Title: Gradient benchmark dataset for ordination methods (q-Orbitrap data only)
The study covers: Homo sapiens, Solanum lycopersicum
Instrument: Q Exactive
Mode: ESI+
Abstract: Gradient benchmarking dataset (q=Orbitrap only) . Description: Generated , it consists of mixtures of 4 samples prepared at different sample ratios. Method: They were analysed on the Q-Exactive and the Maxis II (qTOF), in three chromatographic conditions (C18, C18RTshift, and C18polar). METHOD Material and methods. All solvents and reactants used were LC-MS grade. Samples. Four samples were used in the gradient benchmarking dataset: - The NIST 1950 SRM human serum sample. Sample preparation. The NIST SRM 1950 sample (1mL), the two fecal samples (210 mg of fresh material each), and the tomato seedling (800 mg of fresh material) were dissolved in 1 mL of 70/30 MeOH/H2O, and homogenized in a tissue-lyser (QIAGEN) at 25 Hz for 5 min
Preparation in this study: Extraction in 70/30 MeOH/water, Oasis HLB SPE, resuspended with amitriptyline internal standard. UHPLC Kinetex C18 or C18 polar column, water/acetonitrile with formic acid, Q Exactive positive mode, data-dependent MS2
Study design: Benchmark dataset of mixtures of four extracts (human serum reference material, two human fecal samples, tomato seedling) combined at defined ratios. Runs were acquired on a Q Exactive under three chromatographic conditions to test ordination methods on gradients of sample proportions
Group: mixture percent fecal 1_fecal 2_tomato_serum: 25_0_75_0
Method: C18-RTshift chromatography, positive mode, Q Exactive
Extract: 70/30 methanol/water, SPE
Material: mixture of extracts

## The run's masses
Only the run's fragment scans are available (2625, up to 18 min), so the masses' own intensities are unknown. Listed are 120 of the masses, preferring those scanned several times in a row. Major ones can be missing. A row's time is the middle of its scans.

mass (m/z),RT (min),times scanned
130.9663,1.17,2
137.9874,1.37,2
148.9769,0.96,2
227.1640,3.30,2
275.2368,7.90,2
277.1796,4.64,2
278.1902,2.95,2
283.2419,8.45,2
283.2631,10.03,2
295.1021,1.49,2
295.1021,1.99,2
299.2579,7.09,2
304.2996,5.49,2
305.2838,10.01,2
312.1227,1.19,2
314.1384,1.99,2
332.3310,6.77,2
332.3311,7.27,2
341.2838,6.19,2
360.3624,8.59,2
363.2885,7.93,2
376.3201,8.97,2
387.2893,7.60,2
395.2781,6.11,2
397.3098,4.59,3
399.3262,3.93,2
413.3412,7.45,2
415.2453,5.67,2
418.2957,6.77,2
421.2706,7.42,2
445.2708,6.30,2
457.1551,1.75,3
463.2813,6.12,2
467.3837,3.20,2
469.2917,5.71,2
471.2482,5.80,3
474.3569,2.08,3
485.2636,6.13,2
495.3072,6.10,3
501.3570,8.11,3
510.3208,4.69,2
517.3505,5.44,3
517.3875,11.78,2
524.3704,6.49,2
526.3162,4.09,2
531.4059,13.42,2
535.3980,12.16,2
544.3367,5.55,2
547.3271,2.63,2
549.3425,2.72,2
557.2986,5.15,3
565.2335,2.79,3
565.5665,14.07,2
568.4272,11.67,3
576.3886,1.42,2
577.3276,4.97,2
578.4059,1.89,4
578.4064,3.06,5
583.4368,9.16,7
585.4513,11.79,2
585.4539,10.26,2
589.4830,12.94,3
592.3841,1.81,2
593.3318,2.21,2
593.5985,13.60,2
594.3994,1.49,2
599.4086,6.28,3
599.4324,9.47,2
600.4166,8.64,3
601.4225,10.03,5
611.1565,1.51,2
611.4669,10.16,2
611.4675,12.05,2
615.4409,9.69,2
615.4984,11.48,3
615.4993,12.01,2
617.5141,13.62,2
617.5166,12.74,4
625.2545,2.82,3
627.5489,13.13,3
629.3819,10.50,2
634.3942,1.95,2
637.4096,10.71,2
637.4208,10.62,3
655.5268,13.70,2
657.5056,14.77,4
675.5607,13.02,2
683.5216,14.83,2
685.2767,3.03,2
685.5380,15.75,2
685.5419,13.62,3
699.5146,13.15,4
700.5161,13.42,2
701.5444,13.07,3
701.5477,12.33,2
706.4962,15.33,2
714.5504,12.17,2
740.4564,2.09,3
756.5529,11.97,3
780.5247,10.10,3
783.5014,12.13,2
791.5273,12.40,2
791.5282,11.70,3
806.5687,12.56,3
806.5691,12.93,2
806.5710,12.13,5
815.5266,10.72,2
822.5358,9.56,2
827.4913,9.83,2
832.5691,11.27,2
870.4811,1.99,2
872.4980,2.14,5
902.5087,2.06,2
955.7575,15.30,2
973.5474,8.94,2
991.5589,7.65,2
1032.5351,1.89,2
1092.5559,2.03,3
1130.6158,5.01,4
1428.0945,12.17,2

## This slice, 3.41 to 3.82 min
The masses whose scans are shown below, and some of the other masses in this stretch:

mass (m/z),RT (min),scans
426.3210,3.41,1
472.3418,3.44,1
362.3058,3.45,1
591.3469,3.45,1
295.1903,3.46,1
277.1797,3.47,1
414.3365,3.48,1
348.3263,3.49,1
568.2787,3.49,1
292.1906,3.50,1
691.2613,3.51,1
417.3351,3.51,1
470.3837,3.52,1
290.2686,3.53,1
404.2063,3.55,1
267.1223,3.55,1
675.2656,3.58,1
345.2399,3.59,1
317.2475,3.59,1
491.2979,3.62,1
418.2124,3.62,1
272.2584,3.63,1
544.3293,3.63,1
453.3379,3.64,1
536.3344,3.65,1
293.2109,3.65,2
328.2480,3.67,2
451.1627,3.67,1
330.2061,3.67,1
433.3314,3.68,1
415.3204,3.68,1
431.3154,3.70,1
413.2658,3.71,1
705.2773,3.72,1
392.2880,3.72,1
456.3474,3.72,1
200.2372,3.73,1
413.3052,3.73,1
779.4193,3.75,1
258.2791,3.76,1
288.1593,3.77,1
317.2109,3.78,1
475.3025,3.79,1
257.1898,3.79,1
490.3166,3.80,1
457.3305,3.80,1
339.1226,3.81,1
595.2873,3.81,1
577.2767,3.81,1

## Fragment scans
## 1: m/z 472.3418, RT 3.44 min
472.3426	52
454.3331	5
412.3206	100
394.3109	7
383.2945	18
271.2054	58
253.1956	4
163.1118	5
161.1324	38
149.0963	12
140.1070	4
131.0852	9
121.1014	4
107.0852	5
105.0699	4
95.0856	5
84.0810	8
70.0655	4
Ion formula C29H46NO4+; adduct and structure open. (p = 1.00). Class: Steroids and steroid derivatives.
Peak formulas, by exact mass: 70.0655: C4H8N+ | 84.0810: C5H10N+ | 95.0856: C7H11+ | 107.0852: C8H11+ | 131.0852: C10H11+ | 140.1070: C8H14NO+ | 149.0963: C10H13O+ | 161.1324: C12H17+ | 163.1118: C11H15O+ | 253.1956: C19H25+ | 271.2054: C19H27O+ | 383.2945: C26H39O2+ (C3H7NO2 lost) | 394.3109: C27H40NO+ (C2H6O3 lost) | 412.3206: C27H42NO2+ (C2H4O2 lost) | 472.3426: precursor

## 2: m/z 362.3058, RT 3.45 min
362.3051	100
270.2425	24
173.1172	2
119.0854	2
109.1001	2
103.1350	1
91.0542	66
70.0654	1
[M]+ of C23H40NO2; a weak lead is C[N+](C)(CCCCCCCCCCCCCC(=O)O)Cc1ccccc1 or something close to it. (p = 0.57).
Peak formulas, by exact mass: 91.0542: C7H7+ | 270.2425: C16H32NO2+ (C7H8 lost) | 362.3051: precursor

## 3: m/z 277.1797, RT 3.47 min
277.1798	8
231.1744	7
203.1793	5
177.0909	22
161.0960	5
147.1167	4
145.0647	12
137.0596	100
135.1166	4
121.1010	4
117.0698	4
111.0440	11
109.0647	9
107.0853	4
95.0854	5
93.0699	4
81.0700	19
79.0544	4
Ion formula C17H25O3+; adduct and structure open. (p = 1.00).
Peak formulas, by exact mass: 79.0544: C6H7+ (C11H18O3 lost) | 81.0700: C6H9+ (C11H16O3 lost) | 93.0699: C7H9+ (C10H16O3 lost) | 95.0854: C7H11+ (C10H14O3 lost) | 107.0853: C8H11+ (C9H14O3 lost) | 109.0647: C7H9O+ (C10H16O2 lost) | 111.0440: C6H7O2+ (C11H18O lost) | 137.0596: C8H9O2+ (C9H16O lost) | 145.0647: C10H9O+ (C7H16O2 lost) | 161.0960: C11H13O+ (C6H12O2 lost) | 177.0909: C11H13O2+ (C6H12O lost) | 203.1793: C15H23+ (C2H2O3 lost) | 231.1744: C16H23O+ (CH2O2 lost) | 277.1798: precursor

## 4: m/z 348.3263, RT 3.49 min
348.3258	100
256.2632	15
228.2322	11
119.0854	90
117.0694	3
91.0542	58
Ion formula C23H42NO+; adduct and structure open. (p = 0.99). Class: Benzene and substituted derivatives.
Peak formulas, by exact mass: 91.0542: C7H7+ | 119.0854: C9H11+ | 228.2322: C14H30NO+ (C9H12 lost) | 256.2632: C16H34NO+ (C7H8 lost) | 348.3258: precursor

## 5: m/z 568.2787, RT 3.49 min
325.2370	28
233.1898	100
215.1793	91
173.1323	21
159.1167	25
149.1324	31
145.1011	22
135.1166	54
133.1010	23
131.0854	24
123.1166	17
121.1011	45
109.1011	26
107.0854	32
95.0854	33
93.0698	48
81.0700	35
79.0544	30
A weak lead: SQMG 16:3, C25H42O11S, [M+NH4]+. (p = 0.73).
Peak formulas, by exact mass: 79.0544: C6H7+ | 81.0700: C6H9+ | 93.0698: C7H9+ | 95.0854: C7H11+ | 107.0854: C8H11+ | 109.1011: C8H13+ | 131.0854: C10H11+ | 145.1011: C11H13+ | 149.1324: C11H17+ | 159.1167: C12H15+ | 173.1323: C13H17+ | 215.1793: C16H23+ | 233.1898: C16H25O+ | 325.2370: C19H33O4+

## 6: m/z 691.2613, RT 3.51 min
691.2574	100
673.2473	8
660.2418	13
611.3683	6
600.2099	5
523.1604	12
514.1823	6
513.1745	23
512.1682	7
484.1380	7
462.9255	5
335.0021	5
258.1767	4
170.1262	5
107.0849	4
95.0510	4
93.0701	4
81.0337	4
Best formula C33H40F2N4O8S as [M+H]+; not identified further.
Peak formulas, by exact mass: 95.0510: C3H8FO2+ | 107.0849: C8H11+ | 258.1767: C13H22F2N3+ | 484.1380: C26H24F2NO4S+ | 600.2099: C31H34F2N2O6S+• | 660.2418: C32H38F2N4O7S+• | 673.2473: C33H39F2N4O7S+ (H2O lost) | 691.2574: precursor

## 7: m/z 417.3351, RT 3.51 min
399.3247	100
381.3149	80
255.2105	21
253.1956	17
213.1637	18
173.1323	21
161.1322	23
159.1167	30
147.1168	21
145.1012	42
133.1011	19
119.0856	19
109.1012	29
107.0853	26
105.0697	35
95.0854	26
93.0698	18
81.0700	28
Ion formula C27H45O3+; adduct and structure open. (p = 1.00). Class: Steroids and steroid derivatives.
Peak formulas, by exact mass: 81.0700: C6H9+ | 93.0698: C7H9+ | 95.0854: C7H11+ | 105.0697: C8H9+ | 107.0853: C8H11+ | 109.1012: C8H13+ | 119.0856: C9H11+ | 145.1012: C11H13+ | 159.1167: C12H15+ | 161.1322: C12H17+ | 173.1323: C13H17+ | 213.1637: C16H21+ | 255.2105: C19H27+ (C8H18O3 lost) | 381.3149: C27H41O+ (2 H2O lost) | 399.3247: C27H43O2+ (H2O lost)

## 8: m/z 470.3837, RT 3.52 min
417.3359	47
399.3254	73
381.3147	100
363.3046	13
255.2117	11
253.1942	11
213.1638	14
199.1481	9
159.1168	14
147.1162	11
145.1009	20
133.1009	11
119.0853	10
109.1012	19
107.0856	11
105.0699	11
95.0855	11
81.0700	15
Ion formula C27H52NO5+; adduct and structure open. (p = 1.00). Class: Steroids and steroid derivatives.
Peak formulas, by exact mass: 81.0700: C6H9+ | 95.0855: C7H11+ | 105.0699: C8H9+ | 107.0856: C8H11+ | 109.1012: C8H13+ | 119.0853: C9H11+ | 145.1009: C11H13+ | 159.1168: C12H15+ | 199.1481: C15H19+ | 213.1638: C16H21+ | 253.1942: C19H25+ | 381.3147: C27H41O+ | 399.3254: C27H43O2+ | 417.3359: C27H45O3+ (2 H2O + NH3 lost)

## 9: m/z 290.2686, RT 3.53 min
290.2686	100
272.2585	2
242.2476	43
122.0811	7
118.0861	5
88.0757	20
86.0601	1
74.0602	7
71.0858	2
Ion formula probably C16H36NO3+. (p = 0.50).
Peak formulas, by exact mass: 71.0858: C5H11+ | 74.0602: C3H8NO+ | 88.0757: C4H10NO+ | 118.0861: C5H12NO2+ (C11H24O lost) | 122.0811: C4H12NO3+ (C12H24 lost) | 242.2476: C15H32NO+ (CH4O2 lost) | 272.2585: C16H34NO2+ (H2O lost) | 290.2686: precursor

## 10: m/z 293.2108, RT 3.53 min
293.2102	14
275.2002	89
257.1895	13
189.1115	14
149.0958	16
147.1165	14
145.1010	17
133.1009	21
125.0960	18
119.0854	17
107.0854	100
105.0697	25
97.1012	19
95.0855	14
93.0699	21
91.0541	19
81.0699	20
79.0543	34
Ion formula C18H29O3+; adduct and structure open. (p = 0.99).
Peak formulas, by exact mass: 79.0543: C6H7+ | 81.0699: C6H9+ | 91.0541: C7H7+ | 93.0699: C7H9+ | 95.0855: C7H11+ (C11H18O3 lost) | 97.1012: C7H13+ (C11H16O3 lost) | 105.0697: C8H9+ (C10H20O3 lost) | 107.0854: C8H11+ (C10H18O3 lost) | 119.0854: C9H11+ (C9H18O3 lost) | 125.0960: C8H13O+ (C10H16O2 lost) | 145.1010: C11H13+ (C7H16O3 lost) | 149.0958: C10H13O+ (C8H16O2 lost) | 257.1895: C18H25O+ (2 H2O lost) | 275.2002: C18H27O2+ (H2O lost) | 293.2102: precursor

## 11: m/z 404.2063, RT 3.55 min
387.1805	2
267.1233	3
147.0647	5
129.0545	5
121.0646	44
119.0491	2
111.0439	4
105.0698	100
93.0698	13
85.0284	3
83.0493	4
Ion C22H30NO6+, likely [M+NH4]+ of C22H26O6; structure open. (p = 0.97).
Peak formulas, by exact mass: 83.0493: C5H7O+ | 93.0698: C7H9+ | 105.0698: C8H9+ | 121.0646: C8H9O+ | 129.0545: C6H9O3+ | 147.0647: C6H11O4+
Chance of each structure for C22H26O6 [M+NH4]+: 0.29 Cc1ccc(C2OC3COC(c4ccc(C)cc4)OC3C(C(O)CO)O2)cc1 | 0.09 Cc1ccc(C2OCC(C(O)C(O)C3COC(c4ccc(C)cc4)O3)O2)cc1 | 0.04 Cc1ccccc1C1OC2COC(c3ccccc3C)OC2C(C(O)CO)O1 | 0.03 Cc1ccc(C2OCC(C3OC(c4ccc(C)cc4)OC3C(O)CO)O2)cc1 | 0.55 not listed

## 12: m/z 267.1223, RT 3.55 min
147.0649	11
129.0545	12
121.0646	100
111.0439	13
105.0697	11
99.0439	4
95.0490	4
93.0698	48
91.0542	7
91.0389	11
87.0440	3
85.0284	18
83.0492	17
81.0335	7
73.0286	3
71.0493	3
Ion formula C14H19O5+; adduct and structure open. (p = 1.00).
Peak formulas, by exact mass: 81.0335: C5H5O+ (C9H14O4 lost) | 83.0492: C5H7O+ (C9H12O4 lost) | 85.0284: C4H5O2+ (C10H14O3 lost) | 91.0389: C3H7O3+ (C11H12O2 lost) | 91.0542: C7H7+ (C7H12O5 lost) | 93.0698: C7H9+ (C7H10O5 lost) | 105.0697: C8H9+ (C6H10O5 lost) | 111.0439: C6H7O2+ (C8H12O3 lost) | 121.0646: C8H9O+ (C6H10O4 lost) | 129.0545: C6H9O3+ (C8H10O2 lost) | 147.0649: C6H11O4+ (C8H8O lost)

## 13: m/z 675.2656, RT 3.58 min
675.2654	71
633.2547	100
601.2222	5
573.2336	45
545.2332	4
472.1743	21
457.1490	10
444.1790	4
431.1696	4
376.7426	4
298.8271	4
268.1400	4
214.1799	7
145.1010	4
Losses from the precursor: C2H2O to 633.2547. No formula scored well. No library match.

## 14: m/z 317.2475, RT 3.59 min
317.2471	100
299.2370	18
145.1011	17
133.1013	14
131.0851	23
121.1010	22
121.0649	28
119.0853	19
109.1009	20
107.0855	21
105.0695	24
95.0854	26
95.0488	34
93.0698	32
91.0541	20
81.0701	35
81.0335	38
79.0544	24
Ion formula C21H33O2+; adduct and structure open. (p = 0.99).
Peak formulas, by exact mass: 79.0544: C6H7+ | 81.0335: C5H5O+ | 81.0701: C6H9+ | 91.0541: C7H7+ | 93.0698: C7H9+ | 95.0488: C6H7O+ | 95.0854: C7H11+ | 105.0695: C8H9+ | 107.0855: C8H11+ | 109.1009: C8H13+ | 119.0853: C9H11+ (C12H22O2 lost) | 121.0649: C8H9O+ (C13H24O lost) | 131.0851: C10H11+ (C11H22O2 lost) | 145.1011: C11H13+ (C10H20O2 lost) | 299.2370: C21H31O+ (H2O lost) | 317.2471: precursor
Chance of each structure for C21H32O2 [M+H]+: 0.11 CCCCCC(=O)C=CC=CCCCCCCCc1ccco1 (in silico) | 0.89 not listed

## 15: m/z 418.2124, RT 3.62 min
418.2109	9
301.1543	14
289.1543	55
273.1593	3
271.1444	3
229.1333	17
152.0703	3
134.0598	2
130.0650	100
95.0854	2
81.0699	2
Ion C25H28N3O3+, likely [M+H]+ of C25H27N3O3; structure open. (p = 0.84).
Peak formulas, by exact mass: 130.0650: C9H8N+ | 229.1333: C14H17N2O+ (C11H11NO2 lost) | 289.1543: C16H21N2O3+ (C9H7N lost) | 301.1543: C17H21N2O3+ (C8H7N lost) | 418.2109: precursor

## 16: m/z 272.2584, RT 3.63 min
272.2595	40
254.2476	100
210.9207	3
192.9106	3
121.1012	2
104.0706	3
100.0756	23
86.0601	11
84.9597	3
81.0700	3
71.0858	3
Ion C16H34NO2+, likely [M+H]+ of C16H33NO2; structure open. (p = 0.79).
Peak formulas, by exact mass: 86.0601: C4H8NO+ (C12H26O lost) | 100.0756: C5H10NO+ (C11H24O lost) | 254.2476: C16H32NO+ (H2O lost) | 272.2595: precursor
Chance of each structure for C16H33NO2 [M+H]+: 0.11 CCCCCCCCCCCCN1CCOC(O)C1 (in silico) | 0.89 not listed

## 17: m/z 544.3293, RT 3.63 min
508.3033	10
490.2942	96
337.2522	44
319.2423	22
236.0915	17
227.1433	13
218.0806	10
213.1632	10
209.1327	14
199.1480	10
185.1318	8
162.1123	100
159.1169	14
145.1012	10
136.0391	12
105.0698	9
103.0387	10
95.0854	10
Ion C31H46NO7+, likely [M+H]+ of C31H45NO7; structure open. (p = 0.90). Class: Steroids and steroid derivatives.
Peak formulas, by exact mass: 95.0854: C7H11+ | 103.0387: C4H7O3+ | 105.0698: C8H9+ | 136.0391: C7H6NO2+ | 145.1012: C11H13+ | 159.1169: C12H15+ | 162.1123: C7H16NO3+ | 185.1318: C14H17+ | 199.1480: C15H19+ | 209.1327: C16H17+ | 213.1632: C16H21+ | 218.0806: C12H12NO3+ | 227.1433: C16H19O+ | 236.0915: C12H14NO4+ | 319.2423: C24H31+ | 337.2522: C24H33O+ | 490.2942: C31H40NO4+ (3 H2O lost)
Chance of each structure for C31H45NO7 [M+H]+: 0.17 CC(CCC(=O)Nc1ccc(O)c(C(=O)O)c1)C1CCC2C3C(O)CC4CC(O)CCC4(C)C3CC(O)C12C (in silico) | 0.83 not listed

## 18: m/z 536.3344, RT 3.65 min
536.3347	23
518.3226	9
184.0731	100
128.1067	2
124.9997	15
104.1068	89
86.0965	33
A weak lead: LPC 18:2;O, C26H50NO8P, [M+H]+. (p = 0.95).
Peak formulas, by exact mass: 86.0965: C5H12N+ | 104.1068: C5H14NO+ | 124.9997: C2H6O4P+ | 184.0731: C5H15NO4P+ | 518.3226: C26H49NO7P+ (H2O lost) | 536.3347: precursor

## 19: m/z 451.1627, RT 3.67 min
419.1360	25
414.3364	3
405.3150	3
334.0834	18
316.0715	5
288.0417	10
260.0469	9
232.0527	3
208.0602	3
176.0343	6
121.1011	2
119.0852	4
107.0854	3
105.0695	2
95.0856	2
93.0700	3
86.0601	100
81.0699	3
Ion C22H28ClN2O6+, likely [M+H]+ of C22H27ClN2O6; structure open. (p = 0.97).
Peak formulas, by exact mass: 86.0601: C4H8NO+ | 119.0852: C9H11+ | 176.0343: C9H6NO3+ | 260.0469: C14H11ClNO2+ (C8H17NO4 lost) | 288.0417: C15H11ClNO3+ (C7H17NO3 lost) | 334.0834: C17H17ClNO4+ (C5H11NO2 lost) | 419.1360: C21H24ClN2O5+ (CH4O lost)
Chance of each structure for C22H27ClN2O6 [M+H]+: 0.22 CCOC(=O)C1=C(COCCNC(C)=O)N=C(C)C(C(=O)OC)C1c1ccccc1Cl (in silico) | 0.78 not listed

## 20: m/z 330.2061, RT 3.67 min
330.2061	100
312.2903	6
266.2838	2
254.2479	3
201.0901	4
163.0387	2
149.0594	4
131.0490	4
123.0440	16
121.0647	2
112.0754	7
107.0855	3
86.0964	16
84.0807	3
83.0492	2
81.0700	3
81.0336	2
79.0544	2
Ion C20H28NO3+, likely [M+H]+ of C20H27NO3; structure open. (p = 0.76). Class: Piperidines.
Peak formulas, by exact mass: 79.0544: C6H7+ | 81.0336: C5H5O+ | 81.0700: C6H9+ | 83.0492: C5H7O+ | 84.0807: C5H10N+ | 86.0964: C5H12N+ | 107.0855: C8H11+ | 112.0754: C6H10NO+ | 121.0647: C8H9O+ | 123.0440: C7H7O2+ | 131.0490: C9H7O+ (C11H21NO2 lost) | 149.0594: C9H9O2+ (C11H19NO lost) | 163.0387: C9H7O3+ (C11H21N lost) | 201.0901: C13H13O2+ (C7H15NO lost) | 330.2061: precursor
Chance of each structure for C20H27NO3 [M+H]+: 0.18 O=C(C=CC=CCCCCc1ccc(O)c(O)c1)N1CCCCC1 (in silico) | 0.82 not listed

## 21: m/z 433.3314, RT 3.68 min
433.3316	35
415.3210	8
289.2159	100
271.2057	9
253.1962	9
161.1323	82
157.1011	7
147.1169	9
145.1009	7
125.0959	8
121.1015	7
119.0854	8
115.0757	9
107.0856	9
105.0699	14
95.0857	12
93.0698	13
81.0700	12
Ion C27H45O4+, likely [M+H]+ of C27H44O4; structure open. (p = 0.98). Class: Prenol lipids.
Peak formulas, by exact mass: 81.0700: C6H9+ | 93.0698: C7H9+ | 95.0857: C7H11+ | 105.0699: C8H9+ | 107.0856: C8H11+ | 115.0757: C6H11O2+ | 119.0854: C9H11+ | 125.0959: C8H13O+ | 145.1009: C11H13+ | 157.1011: C12H13+ | 161.1323: C12H17+ | 271.2057: C19H27O+ (C8H18O3 lost) | 289.2159: C19H29O2+ (C8H16O2 lost) | 415.3210: C27H43O3+ (H2O lost) | 433.3316: precursor
Chance of each structure for C27H44O4 [M+H]+: 0.19 Gitogenin, CC1CCC2(OC1)OC1CC3C4CCC5CC(O)C(O)CC5(C)C4CCC3(C)C1C2C | 0.11 CC1CCC2(OC1)OC1CC3C4CCC5C(O)C(O)CCC5(C)C4CCC3(C)C1C2C | 0.07 Chlorogenin, CC1CCC2(OC1)OC1CC3C4CC(O)C5CC(O)CCC5(C)C4CCC3(C)C1C2C | 0.06 5beta-spirostan-1beta,3alpha-diol, CC1CCC2(OC1)OC1CC3C4CCC5CC(O)CC(O)C5(C)C4CCC3(C)C1C2C | 0.05 CC1CCC2(OC1)OC1CC3C4CC(O)C5CCC(O)CC5(C)C4CCC3(C)C1C2C | 0.52 not listed

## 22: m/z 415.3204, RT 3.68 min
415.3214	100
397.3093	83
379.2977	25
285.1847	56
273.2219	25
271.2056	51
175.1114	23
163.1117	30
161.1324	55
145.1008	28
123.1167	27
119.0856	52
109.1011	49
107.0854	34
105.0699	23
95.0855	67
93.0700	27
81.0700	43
Ion formula C27H43O3+; adduct and structure open. (p = 1.00). Class: Steroids and steroid derivatives.
Peak formulas, by exact mass: 81.0700: C6H9+ | 93.0700: C7H9+ | 95.0855: C7H11+ | 105.0699: C8H9+ | 107.0854: C8H11+ | 109.1011: C8H13+ | 119.0856: C9H11+ | 145.1008: C11H13+ | 161.1324: C12H17+ | 163.1117: C11H15O+ | 175.1114: C12H15O+ | 271.2056: C19H27O+ (C8H16O2 lost) | 273.2219: C19H29O+ (C8H14O2 lost) | 285.1847: C19H25O2+ (C8H18O lost) | 397.3093: C27H41O2+ (H2O lost) | 415.3214: precursor

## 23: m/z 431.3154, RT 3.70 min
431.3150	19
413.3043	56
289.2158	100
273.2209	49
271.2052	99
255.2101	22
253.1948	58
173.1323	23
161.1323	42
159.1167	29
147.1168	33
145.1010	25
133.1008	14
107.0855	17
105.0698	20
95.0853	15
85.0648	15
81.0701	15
Ion C27H43O4+, likely [M+H]+ of C27H42O4; structure open. (p = 0.79).
Peak formulas, by exact mass: 81.0701: C6H9+ | 85.0648: C5H9O+ | 95.0853: C7H11+ | 105.0698: C8H9+ | 107.0855: C8H11+ | 145.1010: C11H13+ | 159.1167: C12H15+ | 161.1323: C12H17+ | 173.1323: C13H17+ | 253.1948: C19H25+ (C8H18O4 lost) | 255.2101: C19H27+ (C8H16O4 lost) | 271.2052: C19H27O+ (C8H16O3 lost) | 273.2209: C19H29O+ (C8H14O3 lost) | 289.2158: C19H29O2+ (C8H14O2 lost) | 413.3043: C27H41O3+ (H2O lost) | 431.3150: precursor

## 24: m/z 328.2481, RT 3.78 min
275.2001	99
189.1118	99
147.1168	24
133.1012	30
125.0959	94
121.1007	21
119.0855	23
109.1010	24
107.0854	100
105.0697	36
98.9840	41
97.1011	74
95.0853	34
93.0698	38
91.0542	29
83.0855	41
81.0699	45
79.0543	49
Ion formula C18H34NO4+; adduct and structure open. (p = 1.00).
Peak formulas, by exact mass: 79.0543: C6H7+ | 81.0699: C6H9+ | 83.0855: C6H11+ | 91.0542: C7H7+ | 93.0698: C7H9+ | 95.0853: C7H11+ | 97.1011: C7H13+ | 105.0697: C8H9+ | 107.0854: C8H11+ | 109.1010: C8H13+ | 119.0855: C9H11+ | 125.0959: C8H13O+ | 189.1118: C9H17O4+ (C9H17N lost) | 275.2001: C18H27O2+ (2 H2O + NH3 lost)

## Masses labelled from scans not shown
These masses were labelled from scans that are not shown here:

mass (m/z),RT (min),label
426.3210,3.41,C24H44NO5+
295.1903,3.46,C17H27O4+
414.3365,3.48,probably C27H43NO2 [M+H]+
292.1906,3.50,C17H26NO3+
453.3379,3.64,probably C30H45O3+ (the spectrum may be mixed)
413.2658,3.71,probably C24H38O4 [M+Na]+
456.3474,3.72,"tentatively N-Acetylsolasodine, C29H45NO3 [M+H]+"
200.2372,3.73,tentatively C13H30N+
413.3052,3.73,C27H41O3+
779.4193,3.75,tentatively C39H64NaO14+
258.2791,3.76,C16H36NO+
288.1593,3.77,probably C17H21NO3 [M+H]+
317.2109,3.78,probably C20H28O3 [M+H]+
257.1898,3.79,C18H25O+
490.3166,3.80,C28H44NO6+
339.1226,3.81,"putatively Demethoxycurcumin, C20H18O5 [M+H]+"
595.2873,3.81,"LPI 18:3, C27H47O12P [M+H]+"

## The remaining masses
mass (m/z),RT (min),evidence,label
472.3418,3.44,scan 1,C29H46NO4+
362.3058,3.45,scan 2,"tentatively C[N+](C)(CCCCCCCCCCCCCC(=O)O)Cc1ccccc1 or an isomer, C23H40NO2 [M]+"
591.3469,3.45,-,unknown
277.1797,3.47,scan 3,C17H25O3+
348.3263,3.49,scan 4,C23H42NO+
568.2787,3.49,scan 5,"tentatively SQMG 16:3, C25H42O11S [M+NH4]+"
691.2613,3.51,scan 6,probably C33H40F2N4O8S [M+H]+
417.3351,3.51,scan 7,C27H45O3+
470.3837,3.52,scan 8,C27H52NO5+
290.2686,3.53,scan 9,tentatively C16H36NO3+
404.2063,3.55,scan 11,probably C22H26O6 [M+NH4]+
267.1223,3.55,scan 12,C14H19O5+
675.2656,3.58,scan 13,unknown
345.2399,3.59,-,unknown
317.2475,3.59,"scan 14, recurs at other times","C21H33O2+ (perhaps background, or a peak's tail)"
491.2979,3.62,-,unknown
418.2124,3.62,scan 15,probably C25H27N3O3 [M+H]+
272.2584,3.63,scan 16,probably C16H33NO2 [M+H]+
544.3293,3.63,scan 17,probably C31H45NO7 [M+H]+
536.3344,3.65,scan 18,"tentatively LPC 18:2;O, C26H50NO8P [M+H]+"
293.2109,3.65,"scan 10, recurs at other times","C18H29O3+ (perhaps background, or a peak's tail)"
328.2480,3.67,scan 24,C18H34NO4+
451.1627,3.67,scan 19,probably C22H27ClN2O6 [M+H]+
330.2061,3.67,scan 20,probably C20H27NO3 [M+H]+
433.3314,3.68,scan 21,probably C27H44O4 [M+H]+
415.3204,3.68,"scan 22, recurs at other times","C27H43O3+ (perhaps background, or a peak's tail)"
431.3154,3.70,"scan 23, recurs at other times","probably C27H42O4 [M+H]+ (perhaps background, or a peak's tail)"
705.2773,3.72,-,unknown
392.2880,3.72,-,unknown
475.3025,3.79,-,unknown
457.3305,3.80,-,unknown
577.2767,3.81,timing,probably [M+H-H2O]+ of the molecule that gives 595.2873 (LPI 18:3)

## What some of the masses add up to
- At 3.81 min, 2 masses probably come from one molecule, LPI 18:3 (C27H47O12P): 595.2873 [M+H]+ and 577.2767 [M+H-H2O]+.